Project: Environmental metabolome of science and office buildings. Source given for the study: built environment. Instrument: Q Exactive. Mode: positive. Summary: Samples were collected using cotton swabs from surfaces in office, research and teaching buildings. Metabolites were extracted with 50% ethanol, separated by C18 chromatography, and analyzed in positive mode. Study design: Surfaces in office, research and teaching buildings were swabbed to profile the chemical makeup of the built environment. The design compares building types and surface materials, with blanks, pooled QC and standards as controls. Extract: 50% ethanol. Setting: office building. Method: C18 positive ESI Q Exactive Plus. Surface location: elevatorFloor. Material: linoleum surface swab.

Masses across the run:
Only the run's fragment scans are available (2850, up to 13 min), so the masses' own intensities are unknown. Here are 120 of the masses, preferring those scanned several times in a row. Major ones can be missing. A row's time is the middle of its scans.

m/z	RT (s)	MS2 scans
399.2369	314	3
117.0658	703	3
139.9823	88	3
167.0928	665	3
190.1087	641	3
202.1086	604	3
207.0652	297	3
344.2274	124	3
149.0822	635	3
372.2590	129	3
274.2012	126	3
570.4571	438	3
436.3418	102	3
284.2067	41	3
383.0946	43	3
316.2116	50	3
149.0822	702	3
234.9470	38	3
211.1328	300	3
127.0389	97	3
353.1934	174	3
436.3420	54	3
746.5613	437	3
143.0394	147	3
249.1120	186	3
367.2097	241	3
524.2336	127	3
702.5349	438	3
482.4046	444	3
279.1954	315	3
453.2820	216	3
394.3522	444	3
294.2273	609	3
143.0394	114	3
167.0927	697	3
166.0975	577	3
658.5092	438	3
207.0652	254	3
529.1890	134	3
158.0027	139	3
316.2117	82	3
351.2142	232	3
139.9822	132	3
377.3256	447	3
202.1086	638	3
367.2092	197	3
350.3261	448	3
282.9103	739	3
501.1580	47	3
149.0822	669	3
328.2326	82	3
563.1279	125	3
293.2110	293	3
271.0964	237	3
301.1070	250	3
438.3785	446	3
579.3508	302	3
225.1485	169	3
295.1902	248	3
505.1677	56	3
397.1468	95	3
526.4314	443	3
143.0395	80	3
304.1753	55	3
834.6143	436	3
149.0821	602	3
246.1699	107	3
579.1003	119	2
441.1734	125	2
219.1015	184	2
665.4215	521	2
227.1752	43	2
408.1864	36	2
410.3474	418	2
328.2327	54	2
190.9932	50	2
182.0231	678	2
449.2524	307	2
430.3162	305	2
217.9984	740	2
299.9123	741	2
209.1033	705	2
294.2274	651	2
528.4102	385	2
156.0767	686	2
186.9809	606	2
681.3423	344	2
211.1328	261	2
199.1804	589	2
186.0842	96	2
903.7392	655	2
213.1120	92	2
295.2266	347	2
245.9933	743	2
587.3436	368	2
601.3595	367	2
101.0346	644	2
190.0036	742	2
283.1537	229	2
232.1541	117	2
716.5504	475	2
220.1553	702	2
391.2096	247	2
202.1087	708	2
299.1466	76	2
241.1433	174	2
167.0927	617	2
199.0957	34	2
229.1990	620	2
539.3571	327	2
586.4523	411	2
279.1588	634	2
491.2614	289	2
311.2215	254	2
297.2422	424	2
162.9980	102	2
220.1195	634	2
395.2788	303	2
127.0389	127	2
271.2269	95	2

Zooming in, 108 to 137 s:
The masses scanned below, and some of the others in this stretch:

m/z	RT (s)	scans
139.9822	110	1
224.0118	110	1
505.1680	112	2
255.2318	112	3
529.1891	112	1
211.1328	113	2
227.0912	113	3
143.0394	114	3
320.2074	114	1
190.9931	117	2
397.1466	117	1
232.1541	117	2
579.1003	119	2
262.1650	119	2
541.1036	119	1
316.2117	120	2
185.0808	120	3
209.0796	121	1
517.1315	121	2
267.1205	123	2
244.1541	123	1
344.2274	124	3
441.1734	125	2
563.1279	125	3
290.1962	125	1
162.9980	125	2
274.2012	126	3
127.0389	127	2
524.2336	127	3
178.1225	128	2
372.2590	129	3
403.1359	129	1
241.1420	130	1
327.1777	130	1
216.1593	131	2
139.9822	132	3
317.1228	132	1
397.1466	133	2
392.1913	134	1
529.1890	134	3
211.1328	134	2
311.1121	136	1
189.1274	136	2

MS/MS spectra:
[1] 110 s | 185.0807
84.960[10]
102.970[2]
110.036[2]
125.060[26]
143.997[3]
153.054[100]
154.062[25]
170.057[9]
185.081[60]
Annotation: Level 2: 3,4,5-Trimethoxyphenol | C9H12O4 | [M+H]+ | COc1cc(O)cc(OC)c1OC. Class: Benzenoids > Phenols.
Peaks: 185.081 = precursor | 154.062 = C8H10O3+• | 153.054 = C8H9O3+ (loss of CH4O) | 125.060 = C7H9O2+ (loss of C2H4O2)

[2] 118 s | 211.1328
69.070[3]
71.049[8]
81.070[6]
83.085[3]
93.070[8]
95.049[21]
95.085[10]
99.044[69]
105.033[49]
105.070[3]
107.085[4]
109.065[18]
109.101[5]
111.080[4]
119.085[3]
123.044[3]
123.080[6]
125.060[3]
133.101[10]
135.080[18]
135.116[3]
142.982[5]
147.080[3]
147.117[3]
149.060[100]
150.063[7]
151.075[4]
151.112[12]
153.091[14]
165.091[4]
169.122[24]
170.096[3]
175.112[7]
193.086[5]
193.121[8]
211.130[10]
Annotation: Ion formula C12H19O3+; adduct and structure open.
Peaks: 193.121 = C12H17O2+ (loss of H2O) | 175.112 = C12H15O+ (loss of 2 H2O) | 169.122 = C10H17O2+ (loss of C2H2O) | 153.091 = C9H13O2+ (loss of C3H6O) | 151.112 = C10H15O+ (loss of C2H4O2) | 151.075 = C9H11O2+ (loss of C3H8O) | 149.060 = C9H9O2+ | 135.080 = C9H11O+ (loss of C3H8O2) | 133.101 = C10H13+ (loss of C2H6O3) | 123.080 = C8H11O+ (loss of C4H8O2) | 109.101 = C8H13+ (loss of C4H6O3) | 109.065 = C7H9O+ (loss of C5H10O2) | 105.033 = C7H5O+ | 99.044 = C5H7O2+ (loss of C7H12O) | 95.085 = C7H11+ (loss of C5H8O3) | 95.049 = C6H7O+ (loss of C6H12O2) | 93.070 = C7H9+ (loss of C5H10O3) | 81.070 = C6H9+ (loss of C6H10O3) | 71.049 = C4H7O+ (loss of C8H12O2)

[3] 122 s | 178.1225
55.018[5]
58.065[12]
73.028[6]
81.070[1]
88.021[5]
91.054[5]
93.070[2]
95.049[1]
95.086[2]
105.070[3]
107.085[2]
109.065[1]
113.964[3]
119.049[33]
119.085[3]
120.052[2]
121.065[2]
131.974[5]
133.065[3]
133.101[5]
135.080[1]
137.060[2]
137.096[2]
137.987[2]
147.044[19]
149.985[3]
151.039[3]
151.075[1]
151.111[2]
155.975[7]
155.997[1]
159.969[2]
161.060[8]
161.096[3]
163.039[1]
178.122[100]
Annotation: Ion formula C11H16NO+; adduct and structure open.
Chance of each structure for C11H16NO [M]+: trimethyl(phenacyl)azanium, C[N+](C)(C)CC(=O)c1ccccc1: 0.33 | not listed: 0.67
Peaks: 178.122 = precursor | 161.096 = C11H13O+ (loss of NH3) | 151.111 = C10H15O+ (loss of HCN) | 137.096 = C9H13O+ (loss of C2H3N) | 133.101 = C10H13+ (loss of CH3NO) | 133.065 = C9H9O+ (loss of C2H7N) | 121.065 = C8H9O+ (loss of C3H7N) | 119.085 = C9H11+ (loss of C2H5NO) | 119.049 = C8H7O+ (loss of C3H9N) | 109.065 = C7H9O+ (loss of C4H7N) | 107.085 = C8H11+ (loss of C3H5NO) | 105.070 = C8H9+ (loss of C3H7NO) | 95.086 = C7H11+ (loss of C4H5NO) | 95.049 = C6H7O+ (loss of C5H9N) | 93.070 = C7H9+ (loss of C4H7NO) | 91.054 = C7H7+ (loss of C4H9NO) | 81.070 = C6H9+ (loss of C5H7NO) | 58.065 = C3H8N+ (loss of C8H8O) | 55.018 = C3H3O+ (loss of C8H13N)

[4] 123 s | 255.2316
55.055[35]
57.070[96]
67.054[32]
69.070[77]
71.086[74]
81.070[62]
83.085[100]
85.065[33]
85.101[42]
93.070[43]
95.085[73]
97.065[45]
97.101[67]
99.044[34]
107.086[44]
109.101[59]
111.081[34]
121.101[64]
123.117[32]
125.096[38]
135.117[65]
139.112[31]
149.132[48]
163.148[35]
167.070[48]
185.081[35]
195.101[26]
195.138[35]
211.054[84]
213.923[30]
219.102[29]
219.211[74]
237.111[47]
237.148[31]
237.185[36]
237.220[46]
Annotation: Ion formula C16H31O2+; adduct and structure open.
Peaks: 237.220 = C16H29O+ (loss of H2O) | 219.211 = C16H27+ (loss of 2 H2O) | 139.112 = C9H15O+ (loss of C7H16O) | 135.117 = C10H15+ | 125.096 = C8H13O+ (loss of C8H18O) | 123.117 = C9H15+ (loss of C7H16O2) | 121.101 = C9H13+ | 111.081 = C7H11O+ (loss of C9H20O) | 109.101 = C8H13+ (loss of C8H18O2) | 107.086 = C8H11+ | 99.044 = C5H7O2+ (loss of C11H24) | 97.101 = C7H13+ (loss of C9H18O2) | 97.065 = C6H9O+ (loss of C10H22O) | 95.085 = C7H11+ (loss of C9H20O2) | 93.070 = C7H9+ | 85.101 = C6H13+ (loss of C10H18O2) | 85.065 = C5H9O+ (loss of C11H22O) | 83.085 = C6H11+ (loss of C10H20O2) | 81.070 = C6H9+ (loss of C10H22O2) | 71.086 = C5H11+ (loss of C11H20O2) | 69.070 = C5H9+ (loss of C11H22O2) | 67.054 = C5H7+ (loss of C11H24O2) | 57.070 = C4H9+ (loss of C12H22O2) | 55.055 = C4H7+

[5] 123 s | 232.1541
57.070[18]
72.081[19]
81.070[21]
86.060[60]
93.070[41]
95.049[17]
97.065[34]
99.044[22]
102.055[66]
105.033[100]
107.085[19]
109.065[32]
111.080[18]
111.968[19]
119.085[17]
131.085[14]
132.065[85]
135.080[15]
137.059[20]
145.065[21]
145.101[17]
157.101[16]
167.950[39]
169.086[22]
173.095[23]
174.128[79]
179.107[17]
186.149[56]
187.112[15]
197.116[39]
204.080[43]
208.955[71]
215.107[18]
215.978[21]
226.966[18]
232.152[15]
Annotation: Ion formula C11H22NO4+; adduct and structure open.
Peaks: 232.152 = precursor | 197.116 = C11H17O3+ (loss of H2O + NH3) | 186.149 = C10H20NO2+ (loss of CH2O2) | 179.107 = C11H15O2+ (loss of 2 H2O + NH3) | 169.086 = C9H13O3+ | 137.059 = C8H9O2+ | 135.080 = C9H11O+ | 132.065 = C5H10NO3+ (loss of C6H12O) | 131.085 = C10H11+ | 119.085 = C9H11+ | 111.080 = C7H11O+ (loss of C4H11NO3) | 109.065 = C7H9O+ | 107.085 = C8H11+ | 105.033 = C7H5O+ | 102.055 = C4H8NO2+ (loss of C7H14O2) | 99.044 = C5H7O2+ (loss of C6H15NO2) | 97.065 = C6H9O+ (loss of C5H13NO3) | 95.049 = C6H7O+ | 93.070 = C7H9+ | 86.060 = C4H8NO+ (loss of C7H14O3) | 81.070 = C6H9+ (loss of C5H13NO4) | 72.081 = C4H10N+ (loss of C7H12O4) | 57.070 = C4H9+ (loss of C7H13NO4)

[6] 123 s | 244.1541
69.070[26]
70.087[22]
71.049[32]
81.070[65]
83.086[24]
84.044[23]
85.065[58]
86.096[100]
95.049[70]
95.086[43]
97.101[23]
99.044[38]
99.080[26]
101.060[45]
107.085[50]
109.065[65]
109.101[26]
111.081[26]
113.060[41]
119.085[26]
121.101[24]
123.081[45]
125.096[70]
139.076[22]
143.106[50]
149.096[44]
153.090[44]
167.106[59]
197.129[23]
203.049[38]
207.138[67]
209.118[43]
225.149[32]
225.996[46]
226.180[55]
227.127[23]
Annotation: Ion formula C12H22NO4+; adduct and structure open.
Peaks: 227.127 = C12H19O4+ (loss of NH3) | 209.118 = C12H17O3+ (loss of H2O + NH3) | 167.106 = C10H15O2+ (loss of C2H7NO2) | 153.090 = C9H13O2+ (loss of C3H9NO2) | 149.096 = C10H13O+ | 143.106 = C8H15O2+ (loss of C4H7NO2) | 139.076 = C8H11O2+ (loss of C4H11NO2) | 125.096 = C8H13O+ (loss of C4H9NO3) | 123.081 = C8H11O+ (loss of C4H11NO3) | 121.101 = C9H13+ (loss of C3H9NO4) | 119.085 = C9H11+ | 113.060 = C6H9O2+ (loss of C6H13NO2) | 111.081 = C7H11O+ (loss of C5H11NO3) | 109.101 = C8H13+ (loss of C4H9NO4) | 109.065 = C7H9O+ (loss of C5H13NO3) | 107.085 = C8H11+ (loss of C4H11NO4) | 101.060 = C5H9O2+ (loss of C7H13NO2) | 99.080 = C6H11O+ (loss of C6H11NO3) | 99.044 = C5H7O2+ (loss of C7H15NO2) | 97.101 = C7H13+ (loss of C5H9NO4) | 95.086 = C7H11+ (loss of C5H11NO4) | 95.049 = C6H7O+ (loss of C6H15NO3) | 85.065 = C5H9O+ (loss of C7H13NO3) | 83.086 = C6H11+ (loss of C6H11NO4) | 81.070 = C6H9+ (loss of C6H13NO4) | 71.049 = C4H7O+ (loss of C8H15NO3) | 69.070 = C5H9+ (loss of C7H13NO4)

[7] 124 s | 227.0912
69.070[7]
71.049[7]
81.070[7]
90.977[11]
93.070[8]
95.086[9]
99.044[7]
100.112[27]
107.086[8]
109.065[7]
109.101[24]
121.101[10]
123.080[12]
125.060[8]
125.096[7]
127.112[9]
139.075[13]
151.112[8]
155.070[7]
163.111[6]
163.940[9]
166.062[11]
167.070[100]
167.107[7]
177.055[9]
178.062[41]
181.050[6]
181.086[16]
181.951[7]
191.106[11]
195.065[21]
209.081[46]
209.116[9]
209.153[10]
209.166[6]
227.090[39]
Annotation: Ion formula probably C11H15O5+. Possibly formed in the source.
Peaks: 227.090 = precursor | 209.081 = C11H13O4+ (loss of H2O) | 195.065 = C10H11O4+ (loss of CH4O) | 181.086 = C10H13O3+ (loss of CH2O2) | 181.050 = C9H9O4+ (loss of C2H6O) | 178.062 = C10H10O3+• | 177.055 = C10H9O3+ | 167.070 = C9H11O3+ (loss of C2H4O2) | 166.062 = C9H10O3+• | 155.070 = C8H11O3+ (loss of C3H4O2) | 139.075 = C8H11O2+ (loss of C3H4O3) | 127.112 = C8H15O+ (loss of C3O4) | 125.096 = C8H13O+ (loss of C3H2O4) | 125.060 = C7H9O2+ (loss of C4H6O3) | 123.080 = C8H11O+ (loss of C3H4O4) | 121.101 = C9H13+ (loss of C2H2O5) | 109.101 = C8H13+ (loss of C3H2O5) | 109.065 = C7H9O+ (loss of C4H6O4) | 107.086 = C8H11+ (loss of C3H4O5) | 99.044 = C5H7O2+ (loss of C6H8O3) | 95.086 = C7H11+ (loss of C4H4O5) | 93.070 = C7H9+ (loss of C4H6O5) | 81.070 = C6H9+ (loss of C5H6O5) | 71.049 = C4H7O+ (loss of C7H8O4) | 69.070 = C5H9+ (loss of C6H6O5)

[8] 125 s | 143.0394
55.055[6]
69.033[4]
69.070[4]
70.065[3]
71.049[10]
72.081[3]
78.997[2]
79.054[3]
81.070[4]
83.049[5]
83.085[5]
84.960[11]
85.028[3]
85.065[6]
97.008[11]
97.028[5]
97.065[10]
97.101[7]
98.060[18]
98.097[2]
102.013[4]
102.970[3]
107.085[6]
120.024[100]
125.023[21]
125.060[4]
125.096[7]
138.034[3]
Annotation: Low-mass fragments fit 98.060 C5H8NO+, 97.065 C6H9O+, 83.049 C5H7O+, 71.049 C4H7O+.

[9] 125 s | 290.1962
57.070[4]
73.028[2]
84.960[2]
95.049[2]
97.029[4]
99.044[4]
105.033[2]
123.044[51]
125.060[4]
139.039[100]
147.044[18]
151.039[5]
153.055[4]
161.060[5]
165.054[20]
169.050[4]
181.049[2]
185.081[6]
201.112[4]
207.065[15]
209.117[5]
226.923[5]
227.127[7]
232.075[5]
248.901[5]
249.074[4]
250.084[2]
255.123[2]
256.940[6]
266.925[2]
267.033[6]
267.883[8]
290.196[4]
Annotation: Ion formula probably C14H28NO5+. This scan alone may not settle the call.
Peaks: 290.196 = precursor | 227.127 = C12H19O4+ | 209.117 = C12H17O3+ | 201.112 = C10H17O4+ (loss of C4H11NO) | 153.055 = C8H9O3+ | 151.039 = C8H7O3+ | 147.044 = C9H7O2+ | 139.039 = C7H7O3+ | 123.044 = C7H7O2+ | 99.044 = C5H7O2+ (loss of C9H21NO3) | 97.029 = C5H5O2+ | 57.070 = C4H9+

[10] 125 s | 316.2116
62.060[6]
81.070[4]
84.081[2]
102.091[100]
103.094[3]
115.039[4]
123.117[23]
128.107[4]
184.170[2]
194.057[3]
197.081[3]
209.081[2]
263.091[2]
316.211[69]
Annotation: Ion C16H30NO5+, likely [M+H]+ of C16H29NO5; structure open. Likely class: Fatty Acyls.
Chance of each structure for C16H29NO5 [M+H]+: COC(=O)CCC(=O)OCCN1C(C)(C)CC(O)CC1(C)C: 0.11 | CC1(C)CC(OC(=O)CCCC(=O)O)CC(C)(C)N1CCO (in silico): 0.03 | COC(=O)CCC(=O)OC1CC(C)(C)N(CCO)C(C)(C)C1 (in silico): 0.03 | not listed: 0.83
Peaks: 316.211 = precursor | 123.117 = C9H15+ (loss of C7H15NO5) | 115.039 = C5H7O3+ | 102.091 = C5H12NO+ | 81.070 = C6H9+ | 62.060 = C2H8NO+

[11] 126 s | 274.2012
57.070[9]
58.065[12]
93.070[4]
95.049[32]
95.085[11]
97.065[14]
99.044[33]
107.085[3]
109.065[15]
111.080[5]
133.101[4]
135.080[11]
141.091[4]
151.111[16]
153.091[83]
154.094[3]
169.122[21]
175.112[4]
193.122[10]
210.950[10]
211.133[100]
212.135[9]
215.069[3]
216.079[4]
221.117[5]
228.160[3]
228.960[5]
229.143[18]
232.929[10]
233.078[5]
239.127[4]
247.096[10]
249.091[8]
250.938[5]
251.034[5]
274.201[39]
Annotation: Ion C14H28NO4+, likely [M+NH4]+ of C14H24O4; structure open.
Peaks: 274.201 = precursor | 229.143 = C12H21O4+ (loss of C2H7N) | 211.133 = C12H19O3+ | 193.122 = C12H17O2+ | 169.122 = C10H17O2+ (loss of C4H11NO2) | 135.080 = C9H11O+ | 111.080 = C7H11O+ (loss of C7H17NO3) | 109.065 = C7H9O+ | 99.044 = C5H7O2+ (loss of C9H21NO2) | 97.065 = C6H9O+ (loss of C8H19NO3) | 95.085 = C7H11+ (loss of C7H17NO4) | 95.049 = C6H7O+ | 93.070 = C7H9+ | 57.070 = C4H9+

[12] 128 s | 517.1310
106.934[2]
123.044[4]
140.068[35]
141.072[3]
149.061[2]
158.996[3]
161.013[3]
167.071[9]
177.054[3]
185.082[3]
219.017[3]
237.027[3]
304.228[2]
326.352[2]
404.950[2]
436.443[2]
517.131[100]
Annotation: Ion formula probably C23H26NaO12+. This scan alone may not settle the call.

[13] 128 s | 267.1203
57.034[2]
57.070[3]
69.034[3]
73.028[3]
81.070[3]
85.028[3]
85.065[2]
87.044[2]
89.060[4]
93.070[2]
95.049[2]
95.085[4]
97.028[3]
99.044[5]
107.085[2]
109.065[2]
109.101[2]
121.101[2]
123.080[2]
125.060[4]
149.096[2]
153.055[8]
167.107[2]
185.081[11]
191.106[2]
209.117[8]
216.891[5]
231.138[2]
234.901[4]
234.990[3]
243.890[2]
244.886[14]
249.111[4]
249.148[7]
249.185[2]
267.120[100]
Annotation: Ion C12H20NaO5+, likely [M+Na]+ of C12H20O5; structure open. This scan alone may not settle the call.
Peaks: 267.120 = precursor | 209.117 = C12H17O3+ | 191.106 = C12H15O2+ | 185.081 = C9H13O4+ (loss of C3H7NaO) | 167.107 = C10H15O2+ (loss of C2H5NaO3) | 153.055 = C8H9O3+ | 149.096 = C10H13O+ | 125.060 = C7H9O2+ (loss of C5H11NaO3) | 123.080 = C8H11O+ (loss of C4H9NaO4) | 121.101 = C9H13+ (loss of C3H7NaO5) | 109.101 = C8H13+ (loss of C4H7NaO5) | 109.065 = C7H9O+ (loss of C5H11NaO4) | 107.085 = C8H11+ (loss of C4H9NaO5) | 99.044 = C5H7O2+ (loss of C7H13NaO3) | 97.028 = C5H5O2+ (loss of C7H15NaO3) | 95.085 = C7H11+ (loss of C5H9NaO5) | 95.049 = C6H7O+ (loss of C6H13NaO4) | 93.070 = C7H9+ (loss of C5H11NaO5) | 89.060 = C4H9O2+ (loss of C8H11NaO3) | 87.044 = C4H7O2+ (loss of C8H13NaO3) | 85.065 = C5H9O+ (loss of C7H11NaO4) | 85.028 = C4H5O2+ (loss of C8H15NaO3) | 81.070 = C6H9+ (loss of C6H11NaO5) | 73.028 = C3H5O2+ (loss of C9H15NaO3) | 69.034 = C4H5O+ (loss of C8H15NaO4) | 57.070 = C4H9+ | 57.034 = C3H5O+

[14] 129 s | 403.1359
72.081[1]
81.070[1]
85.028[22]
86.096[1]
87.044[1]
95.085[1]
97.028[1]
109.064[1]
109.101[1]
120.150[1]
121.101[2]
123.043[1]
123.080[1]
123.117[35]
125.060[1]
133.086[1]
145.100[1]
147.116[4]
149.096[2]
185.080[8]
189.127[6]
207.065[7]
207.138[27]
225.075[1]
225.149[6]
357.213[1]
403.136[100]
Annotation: Ion formula probably C19H24NaO8+. This scan alone may not settle the call.
Peaks: 403.136 = precursor | 225.149 = C13H21O3+ (loss of C6H3NaO5) | 207.138 = C13H19O2+ (loss of C6H5NaO6) | 207.065 = C11H11O4+ (loss of C8H13NaO4) | 189.127 = C13H17O+ | 185.080 = C9H13O4+ | 149.096 = C10H13O+ | 147.116 = C11H15+ | 125.060 = C7H9O2+ | 123.117 = C9H15+ | 121.101 = C9H13+ | 85.028 = C4H5O2+

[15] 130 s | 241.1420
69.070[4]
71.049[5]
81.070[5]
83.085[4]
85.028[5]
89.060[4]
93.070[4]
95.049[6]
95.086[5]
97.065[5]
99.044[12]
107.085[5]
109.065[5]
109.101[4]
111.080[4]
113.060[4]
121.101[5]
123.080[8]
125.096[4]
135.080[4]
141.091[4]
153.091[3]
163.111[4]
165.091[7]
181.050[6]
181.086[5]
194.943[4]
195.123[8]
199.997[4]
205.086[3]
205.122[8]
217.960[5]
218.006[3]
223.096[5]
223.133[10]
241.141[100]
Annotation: Neutral losses: 2 H2O to 205.122. Low-mass fragments fit 163.111 C11H15O+, 153.091 C9H13O2+, 141.091 C8H13O2+, 135.080 C9H11O+, 125.096 C8H13O+, 123.080 C8H11O+, 121.101 C9H13+, 113.060 C6H9O2+, 111.080 C7H11O+, 109.101 C8H13+, 109.065 C7H9O+, 107.085 C8H11+, 99.044 C5H7O2+, 97.065 C6H9O+, 95.086 C7H11+, 95.049 C6H7O+, 93.070 C7H9+, 89.060 C4H9O2+, 85.028 C4H5O2+, 83.085 C6H11+, 81.070 C6H9+, 71.049 C4H7O+, 69.070 C5H9+. Commonly read as 89.060 (polyethylene glycol unit), though other structures fit.

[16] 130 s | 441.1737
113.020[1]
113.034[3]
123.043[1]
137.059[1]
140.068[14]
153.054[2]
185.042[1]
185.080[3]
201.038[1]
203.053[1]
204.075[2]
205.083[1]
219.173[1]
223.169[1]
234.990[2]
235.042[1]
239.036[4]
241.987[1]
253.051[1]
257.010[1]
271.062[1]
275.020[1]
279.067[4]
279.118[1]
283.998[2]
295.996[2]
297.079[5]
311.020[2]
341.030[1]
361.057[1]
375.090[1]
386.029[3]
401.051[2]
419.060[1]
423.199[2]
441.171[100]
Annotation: Ion formula C19H30NaO10+; adduct and structure open.

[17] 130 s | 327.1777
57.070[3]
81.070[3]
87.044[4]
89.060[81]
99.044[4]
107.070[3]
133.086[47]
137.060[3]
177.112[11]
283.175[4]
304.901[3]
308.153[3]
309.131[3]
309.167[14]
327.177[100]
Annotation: Tentative formulas, best first: C15H28NaO6+ 0.19. Neutral losses: H2O to 309.167. Low-mass fragments fit 133.086 C6H13O3+, 89.060 C4H9O2+. Commonly read as 133.086 (polyethylene glycol unit), 89.060 (polyethylene glycol unit), though other structures fit.

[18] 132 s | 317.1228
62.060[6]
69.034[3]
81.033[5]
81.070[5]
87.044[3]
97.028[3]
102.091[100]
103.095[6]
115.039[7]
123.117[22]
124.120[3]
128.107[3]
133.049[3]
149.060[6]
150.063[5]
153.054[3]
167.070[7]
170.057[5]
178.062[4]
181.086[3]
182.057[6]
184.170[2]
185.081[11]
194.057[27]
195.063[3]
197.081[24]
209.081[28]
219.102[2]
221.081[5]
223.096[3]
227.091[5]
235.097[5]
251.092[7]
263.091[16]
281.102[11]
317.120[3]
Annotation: Ion C14H21O8+, likely [M+H]+ of C14H20O8; structure open.
Peaks: 317.120 = precursor | 281.102 = C14H17O6+ (loss of 2 H2O) | 263.091 = C14H15O5+ (loss of 3 H2O) | 251.092 = C13H15O5+ | 235.097 = C13H15O4+ | 227.091 = C11H15O5+ (loss of C3H6O3) | 221.081 = C12H13O4+ | 209.081 = C11H13O4+ (loss of C3H8O4) | 197.081 = C10H13O4+ (loss of C4H8O4) | 194.057 = C10H10O4+• | 185.081 = C9H13O4+ (loss of C5H8O4) | 167.070 = C9H11O3+ (loss of C5H10O5) | 149.060 = C9H9O2+ (loss of C5H12O6) | 123.117 = C9H15+ (loss of C5H6O8) | 115.039 = C5H7O3+ | 81.070 = C6H9+ | 81.033 = C5H5O+

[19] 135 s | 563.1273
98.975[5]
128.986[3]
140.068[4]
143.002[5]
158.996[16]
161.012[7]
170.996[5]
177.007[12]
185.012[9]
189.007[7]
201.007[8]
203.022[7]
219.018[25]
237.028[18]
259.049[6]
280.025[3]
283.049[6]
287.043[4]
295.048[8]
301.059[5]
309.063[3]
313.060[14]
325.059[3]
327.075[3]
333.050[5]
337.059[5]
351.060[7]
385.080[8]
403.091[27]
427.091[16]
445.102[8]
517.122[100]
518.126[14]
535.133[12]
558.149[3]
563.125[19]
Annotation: Neutral losses: CO to 535.133, CH2O2 to 517.122.

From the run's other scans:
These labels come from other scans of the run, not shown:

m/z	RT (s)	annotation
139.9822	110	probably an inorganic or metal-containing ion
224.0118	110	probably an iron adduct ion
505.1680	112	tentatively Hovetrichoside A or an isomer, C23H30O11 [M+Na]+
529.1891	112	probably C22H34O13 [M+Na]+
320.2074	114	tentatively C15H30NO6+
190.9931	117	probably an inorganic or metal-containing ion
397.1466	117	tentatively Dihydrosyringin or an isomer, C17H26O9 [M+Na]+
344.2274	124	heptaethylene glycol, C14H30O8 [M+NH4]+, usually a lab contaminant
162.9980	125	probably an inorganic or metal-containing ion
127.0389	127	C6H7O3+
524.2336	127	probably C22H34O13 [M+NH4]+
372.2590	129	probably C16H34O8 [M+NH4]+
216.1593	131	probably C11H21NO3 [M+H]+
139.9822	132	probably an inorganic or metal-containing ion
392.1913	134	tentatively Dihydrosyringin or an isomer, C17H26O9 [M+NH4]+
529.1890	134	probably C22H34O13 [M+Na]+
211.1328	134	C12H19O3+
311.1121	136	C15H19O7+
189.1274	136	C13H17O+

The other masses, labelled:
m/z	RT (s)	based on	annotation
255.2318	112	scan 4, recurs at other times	C16H31O2+ (perhaps background, or a peak's tail)
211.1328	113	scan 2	C12H19O3+
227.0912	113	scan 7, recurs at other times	tentatively C11H15O5+ (perhaps background, or a peak's tail)
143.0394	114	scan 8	unlabelled
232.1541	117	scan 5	C11H22NO4+
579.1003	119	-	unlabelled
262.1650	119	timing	probably [M+NH4]+ of the molecule that gives 267.1205 (C12H20O5)
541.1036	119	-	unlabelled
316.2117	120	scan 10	probably C16H29NO5 [M+H]+
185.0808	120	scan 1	putatively 3,4,5-Trimethoxyphenol, C9H12O4 [M+H]+
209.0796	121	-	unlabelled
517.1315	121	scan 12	tentatively C23H26NaO12+
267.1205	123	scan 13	probably C12H20O5 [M+Na]+
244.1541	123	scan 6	C12H22NO4+
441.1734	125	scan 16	probably C19H30NaO10+
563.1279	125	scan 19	unlabelled
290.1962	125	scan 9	tentatively C14H28NO5+
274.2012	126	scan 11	probably C14H24O4 [M+NH4]+
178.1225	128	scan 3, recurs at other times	C11H16NO+ (perhaps background, or a peak's tail)
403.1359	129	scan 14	tentatively C19H24NaO8+
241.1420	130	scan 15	unlabelled
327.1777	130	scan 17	unlabelled
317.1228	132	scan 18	probably C14H20O8 [M+H]+
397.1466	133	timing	probably [M+Na]+ of the molecule that gives 392.1913 (tentatively Dihydrosyringin or an isomer)

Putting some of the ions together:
- At 123 s, 2 masses probably come from one molecule, C12H20O5: 267.1205 [M+Na]+ and 262.1650 [M+NH4]+.
- At 134 s, 2 masses probably come from one molecule, tentatively Dihydrosyringin or an isomer (C17H26O9): 392.1913 [M+NH4]+ and 397.1466 [M+Na]+.